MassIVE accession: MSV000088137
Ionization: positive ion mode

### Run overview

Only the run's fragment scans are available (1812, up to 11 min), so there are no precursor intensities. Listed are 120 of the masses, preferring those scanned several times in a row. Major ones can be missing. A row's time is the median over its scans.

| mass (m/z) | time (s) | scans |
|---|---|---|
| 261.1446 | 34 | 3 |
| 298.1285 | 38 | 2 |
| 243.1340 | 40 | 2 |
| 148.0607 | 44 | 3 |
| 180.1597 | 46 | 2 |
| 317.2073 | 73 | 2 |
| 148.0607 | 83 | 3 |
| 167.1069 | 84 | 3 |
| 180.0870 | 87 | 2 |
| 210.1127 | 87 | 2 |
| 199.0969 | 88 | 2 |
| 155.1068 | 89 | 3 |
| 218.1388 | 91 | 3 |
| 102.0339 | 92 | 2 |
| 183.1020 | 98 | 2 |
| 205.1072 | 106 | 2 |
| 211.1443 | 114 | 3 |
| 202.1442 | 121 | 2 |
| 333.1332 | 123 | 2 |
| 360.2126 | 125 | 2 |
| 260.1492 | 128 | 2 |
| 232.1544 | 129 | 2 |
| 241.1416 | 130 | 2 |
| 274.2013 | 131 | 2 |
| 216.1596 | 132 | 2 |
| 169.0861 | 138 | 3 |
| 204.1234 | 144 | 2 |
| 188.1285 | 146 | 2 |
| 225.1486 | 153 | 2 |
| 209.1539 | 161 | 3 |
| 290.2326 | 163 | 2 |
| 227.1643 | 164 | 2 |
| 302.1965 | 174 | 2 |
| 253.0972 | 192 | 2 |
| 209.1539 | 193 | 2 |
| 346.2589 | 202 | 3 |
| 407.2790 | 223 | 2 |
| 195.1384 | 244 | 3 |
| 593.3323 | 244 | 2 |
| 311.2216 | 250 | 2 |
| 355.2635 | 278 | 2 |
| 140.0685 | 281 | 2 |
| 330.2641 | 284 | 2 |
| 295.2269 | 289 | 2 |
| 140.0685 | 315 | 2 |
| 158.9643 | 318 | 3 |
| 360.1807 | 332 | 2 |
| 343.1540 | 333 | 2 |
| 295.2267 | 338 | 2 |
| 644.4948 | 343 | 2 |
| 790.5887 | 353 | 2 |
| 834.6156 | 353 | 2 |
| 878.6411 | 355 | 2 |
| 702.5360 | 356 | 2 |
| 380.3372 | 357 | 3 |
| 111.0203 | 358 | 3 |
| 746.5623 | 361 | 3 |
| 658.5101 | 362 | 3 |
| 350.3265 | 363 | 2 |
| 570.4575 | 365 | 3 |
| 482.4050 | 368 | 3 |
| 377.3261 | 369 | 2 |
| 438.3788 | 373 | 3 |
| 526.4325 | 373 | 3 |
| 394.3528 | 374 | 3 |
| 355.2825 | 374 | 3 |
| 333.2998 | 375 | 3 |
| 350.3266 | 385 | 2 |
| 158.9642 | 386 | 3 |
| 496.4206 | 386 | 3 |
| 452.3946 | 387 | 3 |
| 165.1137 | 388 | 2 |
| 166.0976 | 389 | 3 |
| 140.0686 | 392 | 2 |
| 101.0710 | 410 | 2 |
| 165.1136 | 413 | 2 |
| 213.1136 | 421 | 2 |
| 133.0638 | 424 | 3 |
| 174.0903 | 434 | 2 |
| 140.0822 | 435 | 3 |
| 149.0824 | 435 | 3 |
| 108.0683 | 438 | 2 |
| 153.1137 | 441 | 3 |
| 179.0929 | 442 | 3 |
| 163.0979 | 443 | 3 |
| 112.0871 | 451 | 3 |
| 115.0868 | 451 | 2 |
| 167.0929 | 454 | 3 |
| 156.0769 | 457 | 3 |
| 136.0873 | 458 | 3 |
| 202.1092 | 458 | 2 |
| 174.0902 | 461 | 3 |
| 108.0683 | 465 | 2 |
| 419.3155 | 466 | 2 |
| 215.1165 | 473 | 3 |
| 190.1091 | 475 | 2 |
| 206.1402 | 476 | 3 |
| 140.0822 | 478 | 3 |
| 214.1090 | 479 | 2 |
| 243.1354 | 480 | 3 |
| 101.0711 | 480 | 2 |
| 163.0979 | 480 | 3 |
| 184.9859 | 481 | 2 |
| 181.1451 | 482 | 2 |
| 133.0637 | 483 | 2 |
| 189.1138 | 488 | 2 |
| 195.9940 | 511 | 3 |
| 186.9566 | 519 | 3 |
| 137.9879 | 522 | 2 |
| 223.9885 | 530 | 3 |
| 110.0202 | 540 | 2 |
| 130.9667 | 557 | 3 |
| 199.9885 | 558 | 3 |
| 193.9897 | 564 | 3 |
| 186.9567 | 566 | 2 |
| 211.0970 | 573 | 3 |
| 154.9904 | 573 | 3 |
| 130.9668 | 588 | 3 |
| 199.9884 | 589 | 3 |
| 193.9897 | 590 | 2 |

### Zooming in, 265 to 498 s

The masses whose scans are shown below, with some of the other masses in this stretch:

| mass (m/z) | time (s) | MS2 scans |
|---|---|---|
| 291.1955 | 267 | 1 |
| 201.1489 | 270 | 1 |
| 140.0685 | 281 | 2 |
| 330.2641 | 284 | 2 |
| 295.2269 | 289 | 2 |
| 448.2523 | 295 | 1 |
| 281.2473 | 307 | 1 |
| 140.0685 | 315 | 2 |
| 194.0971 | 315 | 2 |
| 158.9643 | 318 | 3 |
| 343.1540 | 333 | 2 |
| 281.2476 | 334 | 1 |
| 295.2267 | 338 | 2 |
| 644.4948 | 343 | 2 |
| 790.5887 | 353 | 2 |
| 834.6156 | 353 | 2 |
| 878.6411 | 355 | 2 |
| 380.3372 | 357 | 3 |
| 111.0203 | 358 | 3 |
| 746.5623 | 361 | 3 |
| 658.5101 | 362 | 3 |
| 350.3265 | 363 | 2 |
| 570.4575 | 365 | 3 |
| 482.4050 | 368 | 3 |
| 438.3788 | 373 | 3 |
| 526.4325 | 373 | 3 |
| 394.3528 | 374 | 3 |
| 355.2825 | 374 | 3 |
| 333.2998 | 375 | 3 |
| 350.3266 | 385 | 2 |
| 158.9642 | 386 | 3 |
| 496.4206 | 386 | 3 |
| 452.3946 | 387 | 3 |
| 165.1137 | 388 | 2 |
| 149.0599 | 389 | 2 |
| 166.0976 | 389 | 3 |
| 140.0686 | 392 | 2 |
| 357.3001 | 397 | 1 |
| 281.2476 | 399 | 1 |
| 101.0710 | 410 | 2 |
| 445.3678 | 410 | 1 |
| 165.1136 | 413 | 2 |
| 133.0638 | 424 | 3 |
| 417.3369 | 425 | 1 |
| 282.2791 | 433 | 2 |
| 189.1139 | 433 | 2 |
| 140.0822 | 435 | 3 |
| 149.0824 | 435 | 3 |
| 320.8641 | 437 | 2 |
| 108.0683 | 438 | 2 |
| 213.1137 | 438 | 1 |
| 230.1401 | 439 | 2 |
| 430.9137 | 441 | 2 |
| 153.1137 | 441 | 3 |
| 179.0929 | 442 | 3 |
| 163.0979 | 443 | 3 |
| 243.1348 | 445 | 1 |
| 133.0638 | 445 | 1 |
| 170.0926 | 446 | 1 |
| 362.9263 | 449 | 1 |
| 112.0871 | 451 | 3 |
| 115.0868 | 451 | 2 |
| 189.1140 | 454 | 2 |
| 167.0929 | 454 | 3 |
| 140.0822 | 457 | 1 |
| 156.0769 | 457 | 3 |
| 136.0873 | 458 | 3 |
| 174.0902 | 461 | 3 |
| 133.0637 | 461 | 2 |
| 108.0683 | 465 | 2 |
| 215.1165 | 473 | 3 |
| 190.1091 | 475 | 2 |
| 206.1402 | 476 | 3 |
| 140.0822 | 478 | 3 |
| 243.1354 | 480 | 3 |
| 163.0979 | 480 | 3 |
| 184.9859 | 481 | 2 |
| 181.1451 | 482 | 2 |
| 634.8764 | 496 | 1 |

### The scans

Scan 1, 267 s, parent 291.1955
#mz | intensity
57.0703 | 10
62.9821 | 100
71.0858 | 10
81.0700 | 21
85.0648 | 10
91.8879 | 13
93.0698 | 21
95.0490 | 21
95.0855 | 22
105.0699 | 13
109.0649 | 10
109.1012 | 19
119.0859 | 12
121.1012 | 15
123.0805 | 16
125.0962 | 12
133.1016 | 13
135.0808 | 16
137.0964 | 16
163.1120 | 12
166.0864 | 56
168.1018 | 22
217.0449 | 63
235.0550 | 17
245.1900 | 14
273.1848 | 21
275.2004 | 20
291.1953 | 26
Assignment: Ion formula C18H27O3+; adduct and structure open.
Peak assignments: 291.1953 C18H27O3+ (precursor); 273.1848 C18H25O2+ loss of H2O; 245.1900 C17H25O+ loss of CH2O2; 163.1120 C11H15O+; 137.0964 C9H13O+; 135.0808 C9H11O+; 133.1016 C10H13+; 125.0962 C8H13O+; 123.0805 C8H11O+; 121.1012 C9H13+; 119.0859 C9H11+; 109.1012 C8H13+; 109.0649 C7H9O+; 105.0699 C8H9+; 95.0855 C7H11+; 95.0490 C6H7O+; 93.0698 C7H9+; 85.0648 C5H9O+; 81.0700 C6H9+; 71.0858 C5H11+; 57.0703 C4H9+

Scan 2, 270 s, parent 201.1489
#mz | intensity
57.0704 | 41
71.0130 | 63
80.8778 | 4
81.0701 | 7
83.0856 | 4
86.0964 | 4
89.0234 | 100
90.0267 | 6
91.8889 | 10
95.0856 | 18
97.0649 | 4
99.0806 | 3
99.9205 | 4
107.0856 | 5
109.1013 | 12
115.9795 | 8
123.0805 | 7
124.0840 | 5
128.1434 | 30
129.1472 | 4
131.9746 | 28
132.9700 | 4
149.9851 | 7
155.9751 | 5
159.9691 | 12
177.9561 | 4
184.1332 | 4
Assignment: Likely formula C11H20O3 ([M+H]+, ion C11H21O3+).
Candidates for C11H20O3 [M+H]+, with the chance of each: 0.16 octyl 3-oxopropanoate, CCCCCCCCOC(=O)CC=O; 0.84 not listed
Peak assignments: 123.0805 C8H11O+; 109.1013 C8H13+ loss of C3H8O3; 107.0856 C8H11+; 97.0649 C6H9O+; 95.0856 C7H11+; 89.0234 C3H5O3+; 83.0856 C6H11+; 81.0701 C6H9+; 71.0130 C3H3O2+; 57.0704 C4H9+

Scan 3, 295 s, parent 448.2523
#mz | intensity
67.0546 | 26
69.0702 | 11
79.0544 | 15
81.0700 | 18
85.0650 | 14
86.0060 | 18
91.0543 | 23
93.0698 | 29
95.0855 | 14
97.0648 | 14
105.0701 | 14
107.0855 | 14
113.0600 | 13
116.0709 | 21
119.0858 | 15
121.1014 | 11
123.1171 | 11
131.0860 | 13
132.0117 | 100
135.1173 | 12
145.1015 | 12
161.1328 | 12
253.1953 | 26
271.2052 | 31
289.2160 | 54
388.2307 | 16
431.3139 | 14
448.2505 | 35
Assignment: Mass differences fit C2H4O2 to 388.2307. Small ions: 161.1328 C12H17+, 145.1015 C11H13+, 135.1173 C10H15+, 131.0860 C10H11+, 123.1171 C9H15+, 121.1014 C9H13+, 119.0858 C9H11+, 116.0709 C5H10NO2+, 113.0600 C6H9O2+, 107.0855 C8H11+, 105.0701 C8H9+, 97.0648 C6H9O+, 95.0855 C7H11+, 93.0698 C7H9+, 91.0543 C7H7+, 85.0650 C5H9O+, 81.0700 C6H9+, 79.0544 C6H7+, 69.0702 C5H9+, 67.0546 C5H7+. Ranked ion formulas (unconfirmed): C25H38NO4S+, score 0.46.

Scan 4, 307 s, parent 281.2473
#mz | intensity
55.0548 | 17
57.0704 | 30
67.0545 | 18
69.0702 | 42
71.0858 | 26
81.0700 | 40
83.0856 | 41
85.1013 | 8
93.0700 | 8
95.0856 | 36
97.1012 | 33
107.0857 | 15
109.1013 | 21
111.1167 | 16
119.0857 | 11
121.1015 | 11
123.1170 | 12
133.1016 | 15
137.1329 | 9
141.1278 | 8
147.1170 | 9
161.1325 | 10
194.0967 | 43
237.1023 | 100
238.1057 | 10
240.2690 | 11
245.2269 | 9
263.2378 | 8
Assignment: Ion formula C18H33O2+; adduct and structure open. Likely class: Fatty Acyls.
Peak assignments: 263.2378 C18H31O+ loss of H2O; 245.2269 C18H29+ loss of 2 H2O; 147.1170 C11H15+; 141.1278 C9H17O+; 137.1329 C10H17+; 133.1016 C10H13+; 123.1170 C9H15+; 121.1015 C9H13+; 119.0857 C9H11+; 111.1167 C8H15+; 109.1013 C8H13+; 107.0857 C8H11+; 97.1012 C7H13+; 95.0856 C7H11+; 93.0700 C7H9+; 85.1013 C6H13+; 83.0856 C6H11+; 81.0700 C6H9+; 71.0858 C5H11+; 69.0702 C5H9+; 67.0545 C5H7+; 57.0704 C4H9+; 55.0548 C4H7+

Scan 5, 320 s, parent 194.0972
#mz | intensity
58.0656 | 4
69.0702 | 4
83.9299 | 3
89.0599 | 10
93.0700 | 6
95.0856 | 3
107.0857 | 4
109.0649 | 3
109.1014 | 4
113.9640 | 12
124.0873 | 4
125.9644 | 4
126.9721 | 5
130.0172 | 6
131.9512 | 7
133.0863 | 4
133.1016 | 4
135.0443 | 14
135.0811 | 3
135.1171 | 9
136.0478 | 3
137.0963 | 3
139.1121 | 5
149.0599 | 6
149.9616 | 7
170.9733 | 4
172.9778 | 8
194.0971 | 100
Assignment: Small ions: 133.0863 C6H13O3+, 89.0599 C4H9O2+, 69.0702 C5H9+, 58.0656 C3H8N+.

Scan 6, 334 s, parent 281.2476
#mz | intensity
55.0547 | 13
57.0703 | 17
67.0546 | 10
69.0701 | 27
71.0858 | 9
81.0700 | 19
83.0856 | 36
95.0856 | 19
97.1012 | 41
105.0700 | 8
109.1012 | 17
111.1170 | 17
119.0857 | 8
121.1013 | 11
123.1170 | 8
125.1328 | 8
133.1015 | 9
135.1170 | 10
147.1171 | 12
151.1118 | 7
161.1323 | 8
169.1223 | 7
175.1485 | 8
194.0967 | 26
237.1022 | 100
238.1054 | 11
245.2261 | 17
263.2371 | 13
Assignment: Ion formula C18H33O2+; adduct and structure open. Likely class: Fatty Acyls.
Peak assignments: 263.2371 C18H31O+ loss of H2O; 245.2261 C18H29+ loss of 2 H2O; 169.1223 C10H17O2+; 151.1118 C10H15O+; 147.1171 C11H15+; 135.1170 C10H15+; 133.1015 C10H13+; 125.1328 C9H17+; 123.1170 C9H15+; 121.1013 C9H13+; 119.0857 C9H11+; 111.1170 C8H15+; 109.1012 C8H13+; 105.0700 C8H9+; 97.1012 C7H13+; 95.0856 C7H11+; 83.0856 C6H11+; 81.0700 C6H9+; 71.0858 C5H11+; 69.0701 C5H9+; 67.0546 C5H7+; 57.0703 C4H9+; 55.0547 C4H7+

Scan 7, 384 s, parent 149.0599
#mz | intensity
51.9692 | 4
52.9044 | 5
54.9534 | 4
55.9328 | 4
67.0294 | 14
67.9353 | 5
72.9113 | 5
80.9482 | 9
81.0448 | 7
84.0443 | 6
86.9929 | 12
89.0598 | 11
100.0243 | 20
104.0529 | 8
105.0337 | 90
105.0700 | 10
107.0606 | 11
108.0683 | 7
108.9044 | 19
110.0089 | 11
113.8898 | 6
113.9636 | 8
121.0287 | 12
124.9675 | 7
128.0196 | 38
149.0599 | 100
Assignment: Tentative composition C9H9O2+.

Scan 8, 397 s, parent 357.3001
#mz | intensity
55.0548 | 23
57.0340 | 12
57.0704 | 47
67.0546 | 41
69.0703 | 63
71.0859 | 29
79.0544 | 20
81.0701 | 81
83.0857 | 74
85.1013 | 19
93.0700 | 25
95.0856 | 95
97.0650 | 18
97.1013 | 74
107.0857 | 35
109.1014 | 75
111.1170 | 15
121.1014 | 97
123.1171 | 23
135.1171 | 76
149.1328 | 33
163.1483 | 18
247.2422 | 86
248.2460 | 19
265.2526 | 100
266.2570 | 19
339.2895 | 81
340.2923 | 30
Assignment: A weak lead: MG 18:1, C21H40O4, [M+H]+.
Peak assignments: 339.2895 C21H39O3+ loss of H2O; 265.2526 C18H33O+ loss of C3H8O3; 247.2422 C18H31+; 163.1483 C12H19+; 149.1328 C11H17+; 135.1171 C10H15+; 123.1171 C9H15+; 121.1014 C9H13+; 111.1170 C8H15+; 109.1014 C8H13+; 107.0857 C8H11+; 97.1013 C7H13+; 97.0650 C6H9O+; 95.0856 C7H11+; 93.0700 C7H9+; 85.1013 C6H13+; 83.0857 C6H11+; 81.0701 C6H9+; 79.0544 C6H7+; 71.0859 C5H11+; 69.0703 C5H9+; 67.0546 C5H7+; 57.0704 C4H9+; 57.0340 C3H5O+; 55.0548 C4H7+

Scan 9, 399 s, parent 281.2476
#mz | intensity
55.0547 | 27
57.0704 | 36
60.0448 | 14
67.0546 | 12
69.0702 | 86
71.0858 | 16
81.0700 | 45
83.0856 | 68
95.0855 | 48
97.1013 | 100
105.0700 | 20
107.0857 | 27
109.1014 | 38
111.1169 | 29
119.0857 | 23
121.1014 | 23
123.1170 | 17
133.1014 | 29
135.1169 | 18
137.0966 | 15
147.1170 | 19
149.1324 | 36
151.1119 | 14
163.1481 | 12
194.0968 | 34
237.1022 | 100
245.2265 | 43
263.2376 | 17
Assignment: Ion formula C18H33O2+; adduct and structure open. Likely class: Fatty Acyls.
Peak assignments: 263.2376 C18H31O+ loss of H2O; 245.2265 C18H29+ loss of 2 H2O; 163.1481 C12H19+; 151.1119 C10H15O+; 149.1324 C11H17+; 147.1170 C11H15+; 137.0966 C9H13O+; 135.1169 C10H15+; 133.1014 C10H13+; 123.1170 C9H15+; 121.1014 C9H13+; 119.0857 C9H11+; 111.1169 C8H15+; 109.1014 C8H13+; 107.0857 C8H11+; 105.0700 C8H9+; 97.1013 C7H13+; 95.0855 C7H11+; 83.0856 C6H11+; 81.0700 C6H9+; 71.0858 C5H11+; 69.0702 C5H9+; 67.0546 C5H7+; 57.0704 C4H9+; 55.0547 C4H7+

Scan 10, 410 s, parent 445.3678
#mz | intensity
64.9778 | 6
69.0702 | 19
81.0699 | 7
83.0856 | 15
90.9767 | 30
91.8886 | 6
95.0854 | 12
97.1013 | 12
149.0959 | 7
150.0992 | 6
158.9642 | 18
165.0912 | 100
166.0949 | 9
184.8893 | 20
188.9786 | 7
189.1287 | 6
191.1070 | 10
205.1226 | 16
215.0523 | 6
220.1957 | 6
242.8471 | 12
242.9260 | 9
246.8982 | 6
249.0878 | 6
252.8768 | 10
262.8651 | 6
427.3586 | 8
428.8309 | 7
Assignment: Likely formula C29H48O3 ([M+H]+, ion C29H49O3+). Likely class: Prenol lipids.
Peak assignments: 427.3586 C29H47O2+ loss of H2O; 205.1226 C13H17O2+; 191.1070 C12H15O2+; 165.0912 C10H13O2+; 149.0959 C10H13O+; 97.1013 C7H13+; 95.0854 C7H11+; 83.0856 C6H11+; 81.0699 C6H9+; 69.0702 C5H9+

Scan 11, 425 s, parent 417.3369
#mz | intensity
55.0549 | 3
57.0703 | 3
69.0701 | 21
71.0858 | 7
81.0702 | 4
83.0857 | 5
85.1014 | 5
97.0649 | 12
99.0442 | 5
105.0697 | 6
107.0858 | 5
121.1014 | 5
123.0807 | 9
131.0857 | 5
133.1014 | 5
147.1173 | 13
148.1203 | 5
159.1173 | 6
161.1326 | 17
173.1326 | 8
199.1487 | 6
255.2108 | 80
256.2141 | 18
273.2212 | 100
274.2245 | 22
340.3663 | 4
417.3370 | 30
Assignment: Formula C27H44O3, ion [M+H]+. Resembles Tigogenin (CC1CCC2(OC1)OC1CC3C4CCC5CC(O)CCC5(C)C4CCC3(C)C1C2C) but not peak for peak; possibly an isomer. Compound class: Lipids and lipid-like molecules / Prenol lipids.
Peak assignments: 417.3370 C27H45O3+ (precursor); 273.2212 C19H29O+; 255.2108 C19H27+; 173.1326 C13H17+; 161.1326 C12H17+; 159.1173 C12H15+; 147.1173 C11H15+; 133.1014 C10H13+; 131.0857 C10H11+; 121.1014 C9H13+; 105.0697 C8H9+; 97.0649 C6H9O+; 81.0702 C6H9+; 69.0701 C5H9+

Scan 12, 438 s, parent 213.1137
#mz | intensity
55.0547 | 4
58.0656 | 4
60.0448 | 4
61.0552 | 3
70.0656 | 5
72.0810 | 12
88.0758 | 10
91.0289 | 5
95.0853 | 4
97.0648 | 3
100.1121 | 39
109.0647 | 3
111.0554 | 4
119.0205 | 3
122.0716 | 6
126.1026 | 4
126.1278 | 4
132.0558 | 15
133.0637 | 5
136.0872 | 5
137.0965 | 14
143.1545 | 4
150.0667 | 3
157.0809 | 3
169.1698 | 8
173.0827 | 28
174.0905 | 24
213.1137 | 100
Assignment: Tentative composition C12H13N4+. Another ion of the same compound would help confirm this.
Peak assignments: 213.1137 C12H13N4+ (precursor); 174.0905 C9H10N4+•; 173.0827 C9H9N4+ loss of C3H4; 136.0872 C7H10N3+ loss of C5H3N; 133.0637 C7H7N3+•; 132.0558 C7H6N3+ loss of C5H7N; 122.0716 C6H8N3+ loss of C6H5N; 91.0289 C5H3N2+; 70.0656 C4H8N+; 58.0656 C3H8N+; 55.0547 C4H7+

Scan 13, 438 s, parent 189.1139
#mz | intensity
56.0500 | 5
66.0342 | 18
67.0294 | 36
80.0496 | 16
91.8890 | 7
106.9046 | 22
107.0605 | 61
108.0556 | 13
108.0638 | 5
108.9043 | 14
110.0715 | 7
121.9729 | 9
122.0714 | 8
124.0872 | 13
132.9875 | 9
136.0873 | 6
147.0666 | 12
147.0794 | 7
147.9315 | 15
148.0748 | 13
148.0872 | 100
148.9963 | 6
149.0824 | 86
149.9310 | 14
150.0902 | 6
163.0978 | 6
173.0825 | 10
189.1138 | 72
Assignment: Tentative composition C10H13N4+.
Peak assignments: 189.1138 C10H13N4+ (precursor); 173.0825 C9H9N4+ loss of CH4; 163.0978 C8H11N4+ loss of C2H2; 149.0824 C7H9N4+ loss of C3H4; 148.0872 C8H10N3+ loss of C2H3N; 148.0748 C7H8N4+•; 147.0666 C7H7N4+ loss of C3H6; 136.0873 C7H10N3+ loss of C3H3N; 124.0872 C6H10N3+ loss of C4H3N; 122.0714 C6H8N3+ loss of C4H5N; 110.0715 C5H8N3+ loss of C5H5N; 108.0556 C5H6N3+ loss of C5H7N; 107.0605 C6H7N2+ loss of C4H6N2; 80.0496 C5H6N+; 67.0294 C3H3N2+; 66.0342 C4H4N+; 56.0500 C3H6N+

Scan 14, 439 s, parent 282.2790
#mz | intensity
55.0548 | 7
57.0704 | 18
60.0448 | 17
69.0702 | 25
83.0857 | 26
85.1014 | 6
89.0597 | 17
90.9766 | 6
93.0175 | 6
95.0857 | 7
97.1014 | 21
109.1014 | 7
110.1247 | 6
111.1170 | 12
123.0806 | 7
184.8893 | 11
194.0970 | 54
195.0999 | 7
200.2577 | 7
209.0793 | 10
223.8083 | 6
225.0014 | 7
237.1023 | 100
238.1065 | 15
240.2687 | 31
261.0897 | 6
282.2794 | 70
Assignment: Tentative composition C18H36NO+.

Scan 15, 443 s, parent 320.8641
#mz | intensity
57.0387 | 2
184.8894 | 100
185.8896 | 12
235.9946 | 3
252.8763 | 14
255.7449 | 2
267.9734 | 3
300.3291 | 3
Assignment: Reads as inorganic or metal-containing ion.

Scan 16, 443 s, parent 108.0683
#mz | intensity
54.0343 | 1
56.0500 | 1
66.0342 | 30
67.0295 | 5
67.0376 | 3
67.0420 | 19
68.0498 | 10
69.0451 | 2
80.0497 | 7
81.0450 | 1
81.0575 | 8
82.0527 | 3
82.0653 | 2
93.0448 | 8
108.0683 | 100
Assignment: Mass differences fit HCN to 81.0575. Small ions: 93.0448 C5H5N2+, 80.0497 C5H6N+, 69.0451 C3H5N2+, 68.0498 C4H6N+, 67.0295 C3H3N2+, 66.0342 C4H4N+.

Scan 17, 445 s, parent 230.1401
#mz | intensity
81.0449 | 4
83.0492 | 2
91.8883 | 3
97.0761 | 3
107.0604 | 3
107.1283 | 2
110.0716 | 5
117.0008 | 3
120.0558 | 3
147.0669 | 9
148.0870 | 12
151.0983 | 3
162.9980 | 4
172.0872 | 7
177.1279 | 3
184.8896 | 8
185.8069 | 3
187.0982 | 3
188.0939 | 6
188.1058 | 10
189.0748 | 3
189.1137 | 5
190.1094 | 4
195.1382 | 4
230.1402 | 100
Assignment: Tentative composition C12H16N5+. This scan alone may not settle the call.
Peak assignments: 230.1402 C12H16N5+ (precursor); 190.1094 C9H12N5+ loss of C3H4; 189.1137 C10H13N4+ loss of C2H3N; 188.1058 C10H12N4+•; 188.0939 C9H10N5+ loss of C3H6; 187.0982 C10H11N4+ loss of C2H5N; 172.0872 C10H10N3+ loss of C2H6N2; 151.0983 C7H11N4+ loss of C5H5N; 148.0870 C8H10N3+ loss of C4H6N2; 147.0669 C7H7N4+ loss of C5H9N; 120.0558 C6H6N3+; 110.0716 C5H8N3+; 107.0604 C6H7N2+; 97.0761 C5H9N2+; 81.0449 C4H5N2+

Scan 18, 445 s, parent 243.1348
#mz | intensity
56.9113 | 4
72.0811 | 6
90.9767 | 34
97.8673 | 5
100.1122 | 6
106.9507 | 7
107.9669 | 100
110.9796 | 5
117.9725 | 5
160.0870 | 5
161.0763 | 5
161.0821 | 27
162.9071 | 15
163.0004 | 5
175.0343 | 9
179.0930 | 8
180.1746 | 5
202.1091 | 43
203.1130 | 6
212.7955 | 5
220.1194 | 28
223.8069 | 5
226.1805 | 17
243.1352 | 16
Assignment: Tentative composition C12H15N6+. Another ion of the same compound would help confirm this. Much of the strong signal is not assigned to this ion.

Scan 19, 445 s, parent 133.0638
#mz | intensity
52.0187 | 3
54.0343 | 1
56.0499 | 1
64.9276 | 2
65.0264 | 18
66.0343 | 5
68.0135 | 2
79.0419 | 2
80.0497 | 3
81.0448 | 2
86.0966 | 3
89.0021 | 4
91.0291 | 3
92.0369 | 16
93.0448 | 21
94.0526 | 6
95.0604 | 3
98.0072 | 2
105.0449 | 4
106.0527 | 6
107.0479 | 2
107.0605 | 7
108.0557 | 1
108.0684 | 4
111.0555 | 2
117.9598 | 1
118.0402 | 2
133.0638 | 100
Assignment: Mass differences fit HCN to 106.0527. Small ions: 118.0402 C6H4N3+, 105.0449 C6H5N2+, 93.0448 C5H5N2+, 91.0291 C5H3N2+, 86.0966 C5H12N+, 66.0343 C4H4N+, 56.0499 C3H6N+.

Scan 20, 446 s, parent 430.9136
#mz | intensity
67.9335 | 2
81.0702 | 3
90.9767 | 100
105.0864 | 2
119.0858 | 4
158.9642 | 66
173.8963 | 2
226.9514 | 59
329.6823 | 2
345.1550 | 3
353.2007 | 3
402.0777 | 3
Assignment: Reads as salt cluster ion.

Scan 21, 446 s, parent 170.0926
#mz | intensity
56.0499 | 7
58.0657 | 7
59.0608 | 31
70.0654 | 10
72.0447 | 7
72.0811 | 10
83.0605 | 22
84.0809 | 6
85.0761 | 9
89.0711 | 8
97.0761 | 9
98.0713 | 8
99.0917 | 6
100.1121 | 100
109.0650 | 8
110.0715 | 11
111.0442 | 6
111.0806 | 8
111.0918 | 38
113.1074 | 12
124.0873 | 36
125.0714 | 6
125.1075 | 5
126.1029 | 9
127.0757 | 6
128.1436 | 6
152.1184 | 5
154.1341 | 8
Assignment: Likely formula C7H11N3O2 ([M+H]+, ion C7H12N3O2+).
Candidates, with the chance of each: 0.06 1-Methyl-L-histidine, Cn1cnc(CC(N)C(=O)O)c1 as [M+H]+; 0.06 3-methylhistidine, C[n+]1c[nH]cc1CC(N)C(=O)O as [M+H]+; 0.04 2-(1H-imidazol-5-ylmethylamino)propanoic acid, CC(NCc1cnc[nH]1)C(=O)O as [M+H]+; 0.84 not listed
Peak assignments: 126.1029 C6H12N3+ loss of CO2; 125.0714 C6H9N2O+ loss of CH3NO; 124.0873 C6H10N3+ loss of CH2O2; 111.0918 C6H11N2+ loss of CHNO2; 111.0442 C6H7O2+ loss of CH5N3; 110.0715 C5H8N3+ loss of C2H4O2; 99.0917 C5H11N2+ loss of C2HNO2; 98.0713 C4H8N3+ loss of C3H4O2; 97.0761 C5H9N2+ loss of C2H3NO2; 89.0711 C3H9N2O+ loss of C4H3NO; 85.0761 C4H9N2+ loss of C3H3NO2; 84.0809 C5H10N+ loss of C2H2N2O2; 83.0605 C4H7N2+ loss of C3H5NO2; 72.0811 C4H10N+ loss of C3H2N2O2; 72.0447 C3H6NO+ loss of C4H6N2O; 70.0654 C4H8N+; 59.0608 C2H7N2+; 58.0657 C3H8N+; 56.0499 C3H6N+

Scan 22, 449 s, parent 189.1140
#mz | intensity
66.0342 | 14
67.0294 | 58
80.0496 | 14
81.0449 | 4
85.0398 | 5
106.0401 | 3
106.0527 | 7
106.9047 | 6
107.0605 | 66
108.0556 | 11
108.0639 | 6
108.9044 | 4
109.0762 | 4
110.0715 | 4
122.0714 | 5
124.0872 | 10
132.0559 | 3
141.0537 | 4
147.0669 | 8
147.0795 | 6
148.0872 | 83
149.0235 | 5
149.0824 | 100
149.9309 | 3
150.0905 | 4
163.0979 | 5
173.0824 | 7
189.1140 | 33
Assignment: Tentative composition C10H13N4+.
Peak assignments: 189.1140 C10H13N4+ (precursor); 173.0824 C9H9N4+ loss of CH4; 163.0979 C8H11N4+ loss of C2H2; 149.0824 C7H9N4+ loss of C3H4; 148.0872 C8H10N3+ loss of C2H3N; 147.0669 C7H7N4+ loss of C3H6; 124.0872 C6H10N3+ loss of C4H3N; 122.0714 C6H8N3+ loss of C4H5N; 108.0556 C5H6N3+ loss of C5H7N; 107.0605 C6H7N2+ loss of C4H6N2; 81.0449 C4H5N2+; 80.0496 C5H6N+; 67.0294 C3H3N2+; 66.0342 C4H4N+

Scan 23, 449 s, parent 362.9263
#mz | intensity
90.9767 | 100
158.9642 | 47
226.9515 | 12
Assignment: Reads as salt cluster ion.

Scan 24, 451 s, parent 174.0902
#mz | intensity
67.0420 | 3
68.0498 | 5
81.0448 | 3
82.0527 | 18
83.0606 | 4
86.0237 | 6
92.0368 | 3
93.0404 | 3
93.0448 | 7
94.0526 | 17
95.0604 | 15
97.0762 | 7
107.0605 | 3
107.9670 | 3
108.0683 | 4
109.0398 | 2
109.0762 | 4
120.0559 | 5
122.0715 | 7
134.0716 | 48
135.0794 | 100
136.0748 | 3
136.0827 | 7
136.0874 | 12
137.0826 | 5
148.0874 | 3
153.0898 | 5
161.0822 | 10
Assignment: Small ions: 161.0822 C8H9N4+, 134.0716 C7H8N3+, 97.0762 C5H9N2+, 68.0498 C4H6N+.

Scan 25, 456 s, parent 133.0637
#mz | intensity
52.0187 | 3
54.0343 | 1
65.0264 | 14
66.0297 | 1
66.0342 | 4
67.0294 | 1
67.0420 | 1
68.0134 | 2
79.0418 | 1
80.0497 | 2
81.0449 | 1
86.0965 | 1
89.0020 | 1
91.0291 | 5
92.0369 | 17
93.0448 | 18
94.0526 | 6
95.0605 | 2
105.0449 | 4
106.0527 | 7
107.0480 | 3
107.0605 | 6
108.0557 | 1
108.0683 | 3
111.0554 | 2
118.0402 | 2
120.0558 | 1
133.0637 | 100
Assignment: Mass differences fit HCN to 106.0527. Small ions: 118.0402 C6H4N3+, 105.0449 C6H5N2+, 93.0448 C5H5N2+, 91.0291 C5H3N2+, 86.0965 C5H12N+, 66.0342 C4H4N+.

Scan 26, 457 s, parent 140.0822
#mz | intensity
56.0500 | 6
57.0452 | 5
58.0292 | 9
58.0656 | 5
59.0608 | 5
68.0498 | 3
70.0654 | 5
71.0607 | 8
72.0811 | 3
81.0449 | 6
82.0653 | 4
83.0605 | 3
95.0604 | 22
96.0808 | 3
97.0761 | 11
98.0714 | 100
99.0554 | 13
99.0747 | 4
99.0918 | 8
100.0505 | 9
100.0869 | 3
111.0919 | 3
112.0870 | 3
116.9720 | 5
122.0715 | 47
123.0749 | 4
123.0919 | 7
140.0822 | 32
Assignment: Likely formula C6H9N3O ([M+H]+, ion C6H10N3O+).
Peak assignments: 140.0822 C6H10N3O+ (precursor); 122.0715 C6H8N3+ loss of H2O; 100.0505 C3H6N3O+ loss of C3H4; 99.0554 C4H7N2O+ loss of C2H3N; 98.0714 C4H8N3+ loss of C2H2O; 97.0761 C5H9N2+ loss of HNCO; 95.0604 C5H7N2+ loss of CH3NO; 82.0653 C5H8N+ loss of CH2N2O; 81.0449 C4H5N2+ loss of C2H5NO; 71.0607 C3H7N2+ loss of C3H3NO; 70.0654 C4H8N+ loss of C2H2N2O; 59.0608 C2H7N2+ loss of C4H3NO; 58.0656 C3H8N+ loss of C3H2N2O; 58.0292 C2H4NO+ loss of C4H6N2; 57.0452 C2H5N2+ loss of C4H5NO; 56.0500 C3H6N+ loss of C3H4N2O

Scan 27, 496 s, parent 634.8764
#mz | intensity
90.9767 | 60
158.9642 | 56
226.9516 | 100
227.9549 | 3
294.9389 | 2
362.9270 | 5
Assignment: Reads as salt cluster ion.

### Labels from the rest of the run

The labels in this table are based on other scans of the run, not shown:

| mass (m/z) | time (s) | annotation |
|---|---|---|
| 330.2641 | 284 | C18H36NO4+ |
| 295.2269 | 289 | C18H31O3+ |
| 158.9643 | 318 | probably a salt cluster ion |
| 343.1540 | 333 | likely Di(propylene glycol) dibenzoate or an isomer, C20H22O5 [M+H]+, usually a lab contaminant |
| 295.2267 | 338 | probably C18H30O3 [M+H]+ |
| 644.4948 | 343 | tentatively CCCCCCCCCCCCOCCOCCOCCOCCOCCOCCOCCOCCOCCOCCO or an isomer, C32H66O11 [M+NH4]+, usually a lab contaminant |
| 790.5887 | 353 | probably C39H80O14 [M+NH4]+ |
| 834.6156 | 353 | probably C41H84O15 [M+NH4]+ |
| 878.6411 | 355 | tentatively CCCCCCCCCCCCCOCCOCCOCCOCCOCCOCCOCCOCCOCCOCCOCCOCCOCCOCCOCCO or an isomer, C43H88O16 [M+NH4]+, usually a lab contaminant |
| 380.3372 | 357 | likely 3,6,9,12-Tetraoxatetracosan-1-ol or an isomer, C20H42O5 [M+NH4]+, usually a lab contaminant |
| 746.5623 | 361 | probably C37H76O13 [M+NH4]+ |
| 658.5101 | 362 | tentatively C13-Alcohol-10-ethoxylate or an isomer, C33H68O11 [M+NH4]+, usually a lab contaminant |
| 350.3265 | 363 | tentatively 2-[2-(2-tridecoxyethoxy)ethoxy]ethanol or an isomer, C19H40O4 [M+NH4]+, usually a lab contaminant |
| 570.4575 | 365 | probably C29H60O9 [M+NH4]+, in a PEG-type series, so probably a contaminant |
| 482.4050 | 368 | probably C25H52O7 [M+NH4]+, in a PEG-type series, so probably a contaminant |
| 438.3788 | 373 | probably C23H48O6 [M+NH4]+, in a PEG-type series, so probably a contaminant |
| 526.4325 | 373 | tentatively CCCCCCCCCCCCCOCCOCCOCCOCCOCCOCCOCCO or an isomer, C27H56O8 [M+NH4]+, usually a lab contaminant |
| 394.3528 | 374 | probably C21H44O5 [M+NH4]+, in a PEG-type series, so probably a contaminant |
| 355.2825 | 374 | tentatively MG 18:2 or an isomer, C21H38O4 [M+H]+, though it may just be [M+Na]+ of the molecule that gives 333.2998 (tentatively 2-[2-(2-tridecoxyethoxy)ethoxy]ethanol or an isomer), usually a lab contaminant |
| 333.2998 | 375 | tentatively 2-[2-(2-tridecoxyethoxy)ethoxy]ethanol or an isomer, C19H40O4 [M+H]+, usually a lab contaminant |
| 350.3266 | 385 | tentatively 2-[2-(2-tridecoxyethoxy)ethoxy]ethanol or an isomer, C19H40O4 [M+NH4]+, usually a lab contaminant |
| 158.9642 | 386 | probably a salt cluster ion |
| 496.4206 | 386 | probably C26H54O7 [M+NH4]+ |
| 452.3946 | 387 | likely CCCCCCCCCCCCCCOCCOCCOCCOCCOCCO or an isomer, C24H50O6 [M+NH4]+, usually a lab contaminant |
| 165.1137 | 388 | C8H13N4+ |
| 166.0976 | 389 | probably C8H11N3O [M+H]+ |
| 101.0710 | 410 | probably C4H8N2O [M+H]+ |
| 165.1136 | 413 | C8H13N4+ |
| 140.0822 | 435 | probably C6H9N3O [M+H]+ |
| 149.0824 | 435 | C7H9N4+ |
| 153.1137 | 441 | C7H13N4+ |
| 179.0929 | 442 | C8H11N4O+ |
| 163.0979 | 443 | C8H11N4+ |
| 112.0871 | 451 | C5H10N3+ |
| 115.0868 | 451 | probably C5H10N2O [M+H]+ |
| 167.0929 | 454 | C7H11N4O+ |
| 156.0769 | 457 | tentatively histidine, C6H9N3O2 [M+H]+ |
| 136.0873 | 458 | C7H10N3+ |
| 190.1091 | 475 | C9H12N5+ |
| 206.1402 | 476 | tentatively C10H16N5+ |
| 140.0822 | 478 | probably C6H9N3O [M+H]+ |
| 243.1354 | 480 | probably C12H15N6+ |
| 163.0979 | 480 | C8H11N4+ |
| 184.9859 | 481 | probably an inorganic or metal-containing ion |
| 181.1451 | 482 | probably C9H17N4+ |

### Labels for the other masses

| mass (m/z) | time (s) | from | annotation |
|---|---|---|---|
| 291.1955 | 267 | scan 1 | C18H27O3+ |
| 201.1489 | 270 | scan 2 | probably C11H20O3 [M+H]+ |
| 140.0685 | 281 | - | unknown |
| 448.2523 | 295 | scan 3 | unknown |
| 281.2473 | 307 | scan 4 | C18H33O2+ |
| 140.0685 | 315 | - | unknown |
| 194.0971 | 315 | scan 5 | unknown |
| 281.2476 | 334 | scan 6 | C18H33O2+ |
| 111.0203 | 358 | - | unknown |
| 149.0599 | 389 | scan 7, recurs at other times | tentatively C9H9O2+ (perhaps background, or a peak's tail) |
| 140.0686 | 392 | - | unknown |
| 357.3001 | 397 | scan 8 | tentatively MG 18:1, C21H40O4 [M+H]+ |
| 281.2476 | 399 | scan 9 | C18H33O2+ |
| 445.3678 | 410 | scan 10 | probably C29H48O3 [M+H]+ |
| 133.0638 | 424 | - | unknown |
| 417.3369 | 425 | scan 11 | tentatively Tigogenin or an isomer, C27H44O3 [M+H]+ |
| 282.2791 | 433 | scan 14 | tentatively C18H36NO+ |
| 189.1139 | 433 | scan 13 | tentatively C10H13N4+ |
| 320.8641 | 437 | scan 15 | probably an inorganic or metal-containing ion |
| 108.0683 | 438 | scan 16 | unknown |
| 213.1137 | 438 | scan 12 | tentatively C12H13N4+ |
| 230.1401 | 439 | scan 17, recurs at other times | tentatively C12H16N5+ (perhaps background, or a peak's tail) |
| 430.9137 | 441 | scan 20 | probably a salt cluster ion |
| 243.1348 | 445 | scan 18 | tentatively C12H15N6+ (the spectrum may be mixed) |
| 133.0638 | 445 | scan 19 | unknown |
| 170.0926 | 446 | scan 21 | probably C7H11N3O2 [M+H]+ |
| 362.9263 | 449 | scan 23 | probably a salt cluster ion |
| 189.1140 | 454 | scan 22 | tentatively C10H13N4+ |
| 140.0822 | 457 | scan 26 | probably C6H9N3O [M+H]+ |
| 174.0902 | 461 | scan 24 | unknown |
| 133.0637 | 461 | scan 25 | unknown |
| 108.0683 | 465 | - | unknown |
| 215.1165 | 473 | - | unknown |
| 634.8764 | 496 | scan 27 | probably a salt cluster ion |